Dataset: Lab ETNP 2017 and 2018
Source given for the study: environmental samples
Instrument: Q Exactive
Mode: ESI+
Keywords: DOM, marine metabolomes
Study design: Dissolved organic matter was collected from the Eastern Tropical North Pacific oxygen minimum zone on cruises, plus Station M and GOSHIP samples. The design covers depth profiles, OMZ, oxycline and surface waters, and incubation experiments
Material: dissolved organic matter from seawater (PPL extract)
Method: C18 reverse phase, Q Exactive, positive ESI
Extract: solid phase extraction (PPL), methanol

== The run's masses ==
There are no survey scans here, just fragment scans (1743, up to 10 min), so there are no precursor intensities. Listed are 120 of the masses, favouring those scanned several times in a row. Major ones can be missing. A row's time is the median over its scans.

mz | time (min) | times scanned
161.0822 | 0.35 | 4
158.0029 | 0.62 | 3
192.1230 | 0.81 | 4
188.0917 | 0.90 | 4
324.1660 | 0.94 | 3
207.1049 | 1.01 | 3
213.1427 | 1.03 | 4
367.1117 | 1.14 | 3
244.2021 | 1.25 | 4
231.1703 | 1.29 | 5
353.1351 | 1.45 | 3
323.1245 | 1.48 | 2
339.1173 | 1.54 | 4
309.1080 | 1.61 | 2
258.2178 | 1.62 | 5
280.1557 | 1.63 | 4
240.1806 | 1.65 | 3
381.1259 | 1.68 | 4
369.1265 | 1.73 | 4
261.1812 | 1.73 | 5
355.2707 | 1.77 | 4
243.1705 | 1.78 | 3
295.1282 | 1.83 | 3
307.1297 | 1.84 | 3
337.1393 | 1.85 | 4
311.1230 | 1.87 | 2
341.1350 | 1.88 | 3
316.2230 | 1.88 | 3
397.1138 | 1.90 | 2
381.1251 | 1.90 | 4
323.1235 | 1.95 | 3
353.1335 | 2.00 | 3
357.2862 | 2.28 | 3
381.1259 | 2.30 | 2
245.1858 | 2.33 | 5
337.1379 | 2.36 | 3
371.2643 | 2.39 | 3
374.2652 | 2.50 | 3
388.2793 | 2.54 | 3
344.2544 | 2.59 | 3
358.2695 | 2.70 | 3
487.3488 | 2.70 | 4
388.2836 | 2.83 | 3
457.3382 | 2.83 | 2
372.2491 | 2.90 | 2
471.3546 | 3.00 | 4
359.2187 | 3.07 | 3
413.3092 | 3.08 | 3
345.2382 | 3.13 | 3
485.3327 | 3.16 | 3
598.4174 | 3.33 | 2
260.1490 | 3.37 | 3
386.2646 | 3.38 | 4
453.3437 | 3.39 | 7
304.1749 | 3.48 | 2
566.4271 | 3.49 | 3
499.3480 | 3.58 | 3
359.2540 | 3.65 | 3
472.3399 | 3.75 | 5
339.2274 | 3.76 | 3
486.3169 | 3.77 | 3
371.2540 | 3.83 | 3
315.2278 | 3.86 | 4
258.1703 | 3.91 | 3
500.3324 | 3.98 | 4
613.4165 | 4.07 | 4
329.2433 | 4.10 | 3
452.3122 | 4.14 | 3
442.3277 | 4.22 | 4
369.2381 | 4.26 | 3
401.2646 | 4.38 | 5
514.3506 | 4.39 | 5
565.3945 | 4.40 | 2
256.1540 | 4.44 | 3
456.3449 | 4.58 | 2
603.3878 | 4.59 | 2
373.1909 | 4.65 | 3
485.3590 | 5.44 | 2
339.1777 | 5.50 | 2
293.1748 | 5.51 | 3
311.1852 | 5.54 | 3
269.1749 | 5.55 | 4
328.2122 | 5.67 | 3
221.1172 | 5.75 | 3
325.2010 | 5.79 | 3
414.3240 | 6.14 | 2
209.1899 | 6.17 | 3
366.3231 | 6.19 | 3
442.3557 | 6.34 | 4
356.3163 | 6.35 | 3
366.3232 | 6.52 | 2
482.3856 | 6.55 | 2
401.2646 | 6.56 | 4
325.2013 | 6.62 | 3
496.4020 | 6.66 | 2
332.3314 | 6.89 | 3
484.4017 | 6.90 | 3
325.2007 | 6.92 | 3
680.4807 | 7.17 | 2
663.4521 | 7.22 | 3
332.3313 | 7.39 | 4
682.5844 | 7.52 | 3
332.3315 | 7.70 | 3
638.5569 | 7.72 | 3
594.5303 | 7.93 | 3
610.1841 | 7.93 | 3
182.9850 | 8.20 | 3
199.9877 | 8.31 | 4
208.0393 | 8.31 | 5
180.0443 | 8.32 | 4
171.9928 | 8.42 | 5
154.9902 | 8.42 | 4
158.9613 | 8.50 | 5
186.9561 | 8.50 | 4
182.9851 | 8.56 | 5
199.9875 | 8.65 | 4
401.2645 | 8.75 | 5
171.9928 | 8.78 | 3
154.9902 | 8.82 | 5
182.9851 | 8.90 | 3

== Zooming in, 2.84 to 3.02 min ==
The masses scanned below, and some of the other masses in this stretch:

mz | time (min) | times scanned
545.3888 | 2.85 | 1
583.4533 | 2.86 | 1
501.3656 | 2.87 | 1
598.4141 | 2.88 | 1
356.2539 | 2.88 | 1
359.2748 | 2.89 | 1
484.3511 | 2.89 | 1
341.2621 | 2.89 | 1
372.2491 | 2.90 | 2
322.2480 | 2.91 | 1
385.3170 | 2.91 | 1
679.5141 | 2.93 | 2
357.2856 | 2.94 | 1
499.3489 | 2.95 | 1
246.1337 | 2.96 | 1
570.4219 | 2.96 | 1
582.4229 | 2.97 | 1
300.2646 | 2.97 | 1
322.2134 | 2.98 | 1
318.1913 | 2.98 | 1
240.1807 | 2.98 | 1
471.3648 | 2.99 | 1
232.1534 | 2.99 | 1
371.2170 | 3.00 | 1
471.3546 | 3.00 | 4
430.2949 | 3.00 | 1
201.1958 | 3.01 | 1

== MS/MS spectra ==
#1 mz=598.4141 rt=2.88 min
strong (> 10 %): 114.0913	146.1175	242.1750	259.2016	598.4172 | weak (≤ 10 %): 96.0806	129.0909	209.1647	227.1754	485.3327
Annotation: Low-mass fragments fit 146.1175 C7H16NO2+, 114.0913 C6H12NO+, 96.0806 C6H10N+. No formula scored well. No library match.

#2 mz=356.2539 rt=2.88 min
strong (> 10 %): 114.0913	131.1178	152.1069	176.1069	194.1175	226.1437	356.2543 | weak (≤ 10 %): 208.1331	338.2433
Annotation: Likely formula C18H33N3O4 ([M+H]+, ion C18H34N3O4+). (p = 0.92).
Peaks: m/z 356.2543 C18H34N3O4+ (precursor) | m/z 338.2433 C18H32N3O3+ loss of H2O | m/z 226.1437 C12H20NO3+ loss of C6H14N2O | m/z 208.1331 C12H18NO2+ loss of C6H16N2O2 | m/z 194.1175 C11H16NO2+ loss of C7H18N2O2 | m/z 176.1069 C11H14NO+ | m/z 152.1069 C9H14NO+ | m/z 131.1178 C6H15N2O+ | m/z 114.0913 C6H12NO+

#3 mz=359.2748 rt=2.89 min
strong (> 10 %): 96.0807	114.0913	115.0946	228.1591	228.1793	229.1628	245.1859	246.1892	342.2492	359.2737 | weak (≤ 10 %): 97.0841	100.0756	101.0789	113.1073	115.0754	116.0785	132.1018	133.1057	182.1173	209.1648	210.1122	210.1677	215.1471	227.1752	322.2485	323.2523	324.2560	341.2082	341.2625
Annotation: Neutral losses: NH3 to 342.2492. Low-mass fragments fit 132.1018 C6H14NO2+, 115.0754 C6H11O2+, 114.0913 C6H12NO+, 113.1073 C6H13N2+, 100.0756 C5H10NO+, 96.0807 C6H10N+. No formula scored well. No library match.

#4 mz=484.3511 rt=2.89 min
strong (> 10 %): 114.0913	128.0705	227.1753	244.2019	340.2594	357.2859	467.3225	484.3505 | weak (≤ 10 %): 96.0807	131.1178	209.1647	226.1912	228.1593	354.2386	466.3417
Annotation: Likely formula C24H45N5O5 ([M+H]+, ion C24H46N5O5+). (p = 0.92).
Peaks: m/z 484.3505 C24H46N5O5+ (precursor) | m/z 467.3225 C24H43N4O5+ loss of NH3 | m/z 357.2859 C18H37N4O3+ loss of C6H9NO2 | m/z 354.2386 C18H32N3O4+ loss of C6H14N2O | m/z 340.2594 C18H34N3O3+ loss of C6H12N2O2 | m/z 244.2019 C12H26N3O2+ | m/z 228.1593 C12H22NO3+ | m/z 227.1753 C12H23N2O2+ | m/z 226.1912 C12H24N3O+ | m/z 209.1647 C12H21N2O+ | m/z 131.1178 C6H15N2O+ | m/z 128.0705 C6H10NO2+ | m/z 114.0913 C6H12NO+ | m/z 96.0807 C6H10N+
Candidates for C24H45N5O5 [M+H]+, with the chance of each: NC(=O)CCCCCNC(=O)CCCCCNC(=O)CCCCCNC(=O)CCCCC(N)=O (in silico) (19%) | other (81%)

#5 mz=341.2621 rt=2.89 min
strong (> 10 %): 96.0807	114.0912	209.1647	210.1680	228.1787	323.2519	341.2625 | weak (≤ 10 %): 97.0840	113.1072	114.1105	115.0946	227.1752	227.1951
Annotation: Neutral losses: H2O to 323.2519. Low-mass fragments fit 114.0912 C6H12NO+, 113.1072 C6H13N2+, 96.0807 C6H10N+. No formula scored well. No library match.

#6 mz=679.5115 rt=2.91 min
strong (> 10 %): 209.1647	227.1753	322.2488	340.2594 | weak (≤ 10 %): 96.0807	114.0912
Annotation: Best ion formula, uncertain: C36H67N6O6+. (p = 0.81).
Peaks: m/z 340.2594 C18H34N3O3+ | m/z 322.2488 C18H32N3O2+ | m/z 227.1753 C12H23N2O2+ | m/z 209.1647 C12H21N2O+ | m/z 114.0912 C6H12NO+ | m/z 96.0807 C6H10N+

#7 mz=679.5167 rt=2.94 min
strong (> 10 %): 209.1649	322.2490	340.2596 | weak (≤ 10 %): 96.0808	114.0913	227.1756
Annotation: Possibly a dimer of the ion at 340.2596. Low-mass fragments fit 114.0913 C6H12NO+, 96.0808 C6H10N+. No formula scored well. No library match.

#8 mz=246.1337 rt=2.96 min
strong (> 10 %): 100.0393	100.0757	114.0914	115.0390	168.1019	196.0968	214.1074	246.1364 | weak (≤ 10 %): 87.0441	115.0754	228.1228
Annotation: Likely formula C11H19NO5 ([M+H]+, ion C11H20NO5+). (p = 1.00). Likely class: Fatty Acyls.
Peaks: m/z 246.1364 C11H20NO5+ (precursor) | m/z 228.1228 C11H18NO4+ loss of H2O | m/z 214.1074 C10H16NO4+ loss of CH4O | m/z 196.0968 C10H14NO3+ | m/z 168.1019 C9H14NO2+ loss of C2H6O3 | m/z 115.0754 C6H11O2+ loss of C5H9NO3 | m/z 115.0390 C5H7O3+ loss of C6H13NO2 | m/z 114.0914 C6H12NO+ loss of C5H8O4 | m/z 100.0757 C5H10NO+ loss of C6H10O4 | m/z 100.0393 C4H6NO2+ loss of C7H14O3 | m/z 87.0441 C4H7O2+ loss of C7H13NO3
Candidates for C11H19NO5 [M+H]+, with the chance of each: 6-[(4-methoxy-4-oxobutanoyl)amino]hexanoic acid, COC(=O)CCC(=O)NCCCCCC(=O)O (17%) | 6-(4-carboxybutanoylamino)hexanoic acid, O=C(O)CCCCCNC(=O)CCCC(=O)O (in silico) (3%) | other (80%)

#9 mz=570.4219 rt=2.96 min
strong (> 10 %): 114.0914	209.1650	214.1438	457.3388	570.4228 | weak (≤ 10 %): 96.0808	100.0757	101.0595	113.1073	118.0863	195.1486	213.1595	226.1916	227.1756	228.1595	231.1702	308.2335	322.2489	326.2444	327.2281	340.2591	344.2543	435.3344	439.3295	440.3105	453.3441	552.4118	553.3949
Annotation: Likely formula C29H55N5O6 ([M+H]+, ion C29H56N5O6+). (p = 0.88).
Peaks: m/z 570.4228 C29H56N5O6+ (precursor) | m/z 553.3949 C29H53N4O6+ loss of NH3 | m/z 552.4118 C29H54N5O5+ loss of H2O | m/z 457.3388 C23H45N4O5+ loss of C6H11NO | m/z 453.3441 C24H45N4O4+ loss of C5H11NO2 | m/z 440.3105 C23H42N3O5+ loss of C6H14N2O | m/z 344.2543 C17H34N3O4+ | m/z 340.2591 C18H34N3O3+ | m/z 327.2281 C17H31N2O4+ | m/z 326.2444 C17H32N3O3+ | m/z 322.2489 C18H32N3O2+ | m/z 308.2335 C17H30N3O2+ | m/z 231.1702 C11H23N2O3+ | m/z 228.1595 C12H22NO3+ | m/z 227.1756 C12H23N2O2+ | m/z 226.1916 C12H24N3O+ | m/z 214.1438 C11H20NO3+ | m/z 213.1595 C11H21N2O2+ | m/z 209.1650 C12H21N2O+ | m/z 195.1486 C11H19N2O+ | m/z 118.0863 C5H12NO2+ | m/z 114.0914 C6H12NO+ | m/z 113.1073 C6H13N2+ | m/z 101.0595 C5H9O2+ | m/z 100.0757 C5H10NO+ | m/z 96.0808 C6H10N+

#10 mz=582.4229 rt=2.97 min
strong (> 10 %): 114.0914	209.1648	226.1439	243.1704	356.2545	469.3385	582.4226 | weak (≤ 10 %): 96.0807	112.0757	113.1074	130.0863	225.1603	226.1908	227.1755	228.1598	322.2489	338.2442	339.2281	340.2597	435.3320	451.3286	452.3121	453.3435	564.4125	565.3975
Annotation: Best ion formula, uncertain: C30H56N5O6+. (p = 0.55).
Peaks: m/z 582.4226 C30H56N5O6+ (precursor) | m/z 565.3975 C30H53N4O6+ loss of NH3 | m/z 564.4125 C30H54N5O5+ loss of H2O | m/z 469.3385 C24H45N4O5+ loss of C6H11NO | m/z 453.3435 C24H45N4O4+ loss of C6H11NO2 | m/z 452.3121 C24H42N3O5+ loss of C6H14N2O | m/z 451.3286 C24H43N4O4+ loss of C6H13NO2 | m/z 435.3320 C24H43N4O3+ loss of C6H13NO3 | m/z 356.2545 C18H34N3O4+ | m/z 340.2597 C18H34N3O3+ | m/z 339.2281 C18H31N2O4+ | m/z 338.2442 C18H32N3O3+ | m/z 322.2489 C18H32N3O2+ | m/z 243.1704 C12H23N2O3+ | m/z 228.1598 C12H22NO3+ | m/z 227.1755 C12H23N2O2+ | m/z 226.1908 C12H24N3O+ | m/z 226.1439 C12H20NO3+ | m/z 225.1603 C12H21N2O2+ | m/z 209.1648 C12H21N2O+ | m/z 130.0863 C6H12NO2+ | m/z 114.0914 C6H12NO+ | m/z 113.1074 C6H13N2+ | m/z 112.0757 C6H10NO+ | m/z 96.0807 C6H10N+

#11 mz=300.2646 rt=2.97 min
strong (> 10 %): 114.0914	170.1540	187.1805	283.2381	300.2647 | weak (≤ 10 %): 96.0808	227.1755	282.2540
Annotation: Likely formula C16H33N3O2 ([M+H]+, ion C16H34N3O2+). (p = 0.99).
Peaks: m/z 300.2647 C16H34N3O2+ (precursor) | m/z 283.2381 C16H31N2O2+ loss of NH3 | m/z 282.2540 C16H32N3O+ loss of H2O | m/z 227.1755 C12H23N2O2+ loss of C4H11N | m/z 187.1805 C10H23N2O+ loss of C6H11NO | m/z 170.1540 C10H20NO+ loss of C6H14N2O | m/z 114.0914 C6H12NO+ loss of C10H22N2O | m/z 96.0808 C6H10N+

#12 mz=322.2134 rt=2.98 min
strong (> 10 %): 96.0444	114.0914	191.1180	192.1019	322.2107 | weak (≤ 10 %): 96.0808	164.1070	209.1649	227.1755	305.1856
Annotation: Composition C17H28N3O3+; not identified further. (p = 0.98).
Peaks: m/z 322.2107 C17H28N3O3+ (precursor) | m/z 305.1856 C17H25N2O3+ loss of NH3 | m/z 227.1755 C12H23N2O2+ loss of C5H5NO | m/z 209.1649 C12H21N2O+ loss of C5H7NO2 | m/z 192.1019 C11H14NO2+ loss of C6H14N2O | m/z 191.1180 C11H15N2O+ loss of C6H13NO2 | m/z 164.1070 C10H14NO+ loss of C7H14N2O2 | m/z 114.0914 C6H12NO+ | m/z 96.0808 C6H10N+ | m/z 96.0444 C5H6NO+

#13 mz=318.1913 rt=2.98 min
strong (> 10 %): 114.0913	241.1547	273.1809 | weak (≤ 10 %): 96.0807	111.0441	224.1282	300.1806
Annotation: Composition C15H28NO6+; not identified further. This scan alone may not settle the call. (p = 0.90).
Peaks: m/z 300.1806 C15H26NO5+ loss of H2O | m/z 224.1282 C12H18NO3+ | m/z 111.0441 C6H7O2+

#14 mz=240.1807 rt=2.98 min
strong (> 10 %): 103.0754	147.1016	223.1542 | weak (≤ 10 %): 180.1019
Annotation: Tetraglyme, COCCOCCOCCOCCOC; C10H22O5, [M+NH4]+. No standard was run. (p = 0.96). Likely class: Organooxygen compounds.
Peaks: m/z 223.1542 C10H23O5+ loss of NH3 | m/z 147.1016 C7H15O3+ (*CCOCCOCCOC) | m/z 103.0754 C5H11O2+ (*CCOCCOC)
Candidates for C10H22O5 [M+NH4]+, with the chance of each: Tetraglyme, COCCOCCOCCOCCOC (96%) | other (4%)

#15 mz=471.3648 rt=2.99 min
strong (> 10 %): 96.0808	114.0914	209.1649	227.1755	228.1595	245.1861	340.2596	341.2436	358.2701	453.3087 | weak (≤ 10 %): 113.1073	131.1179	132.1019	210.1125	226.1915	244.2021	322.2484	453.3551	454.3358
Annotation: Low-mass fragments fit 114.0914 C6H12NO+, 113.1073 C6H13N2+, 96.0808 C6H10N+. Formula candidates: C23H47N6O4+ 0.24. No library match.

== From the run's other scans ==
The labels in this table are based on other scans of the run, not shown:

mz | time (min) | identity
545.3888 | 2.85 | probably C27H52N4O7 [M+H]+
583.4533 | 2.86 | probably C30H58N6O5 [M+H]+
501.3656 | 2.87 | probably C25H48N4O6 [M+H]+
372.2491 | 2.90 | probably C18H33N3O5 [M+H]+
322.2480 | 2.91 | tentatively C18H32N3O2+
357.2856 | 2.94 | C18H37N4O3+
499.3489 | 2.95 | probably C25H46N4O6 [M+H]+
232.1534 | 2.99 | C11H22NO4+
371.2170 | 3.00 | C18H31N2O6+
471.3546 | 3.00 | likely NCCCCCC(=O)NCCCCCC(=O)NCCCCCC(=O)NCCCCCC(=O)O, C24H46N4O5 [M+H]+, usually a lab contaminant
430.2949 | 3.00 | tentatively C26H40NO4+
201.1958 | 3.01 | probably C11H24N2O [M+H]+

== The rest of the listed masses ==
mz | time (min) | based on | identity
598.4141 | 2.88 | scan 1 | unassigned
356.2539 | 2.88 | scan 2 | probably C18H33N3O4 [M+H]+
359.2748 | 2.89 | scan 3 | unassigned
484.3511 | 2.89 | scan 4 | probably C24H45N5O5 [M+H]+
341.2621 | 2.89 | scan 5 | unassigned
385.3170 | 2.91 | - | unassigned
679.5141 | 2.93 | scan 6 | tentatively C36H67N6O6+
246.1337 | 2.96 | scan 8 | probably C11H19NO5 [M+H]+
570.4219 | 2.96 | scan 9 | probably C29H55N5O6 [M+H]+
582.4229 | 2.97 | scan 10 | tentatively C30H56N5O6+
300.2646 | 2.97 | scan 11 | probably C16H33N3O2 [M+H]+
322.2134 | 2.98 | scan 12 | C17H28N3O3+
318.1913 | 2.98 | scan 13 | probably C15H28NO6+
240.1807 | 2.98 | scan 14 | Tetraglyme, C10H22O5 [M+NH4]+, usually a lab contaminant
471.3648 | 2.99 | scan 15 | unassigned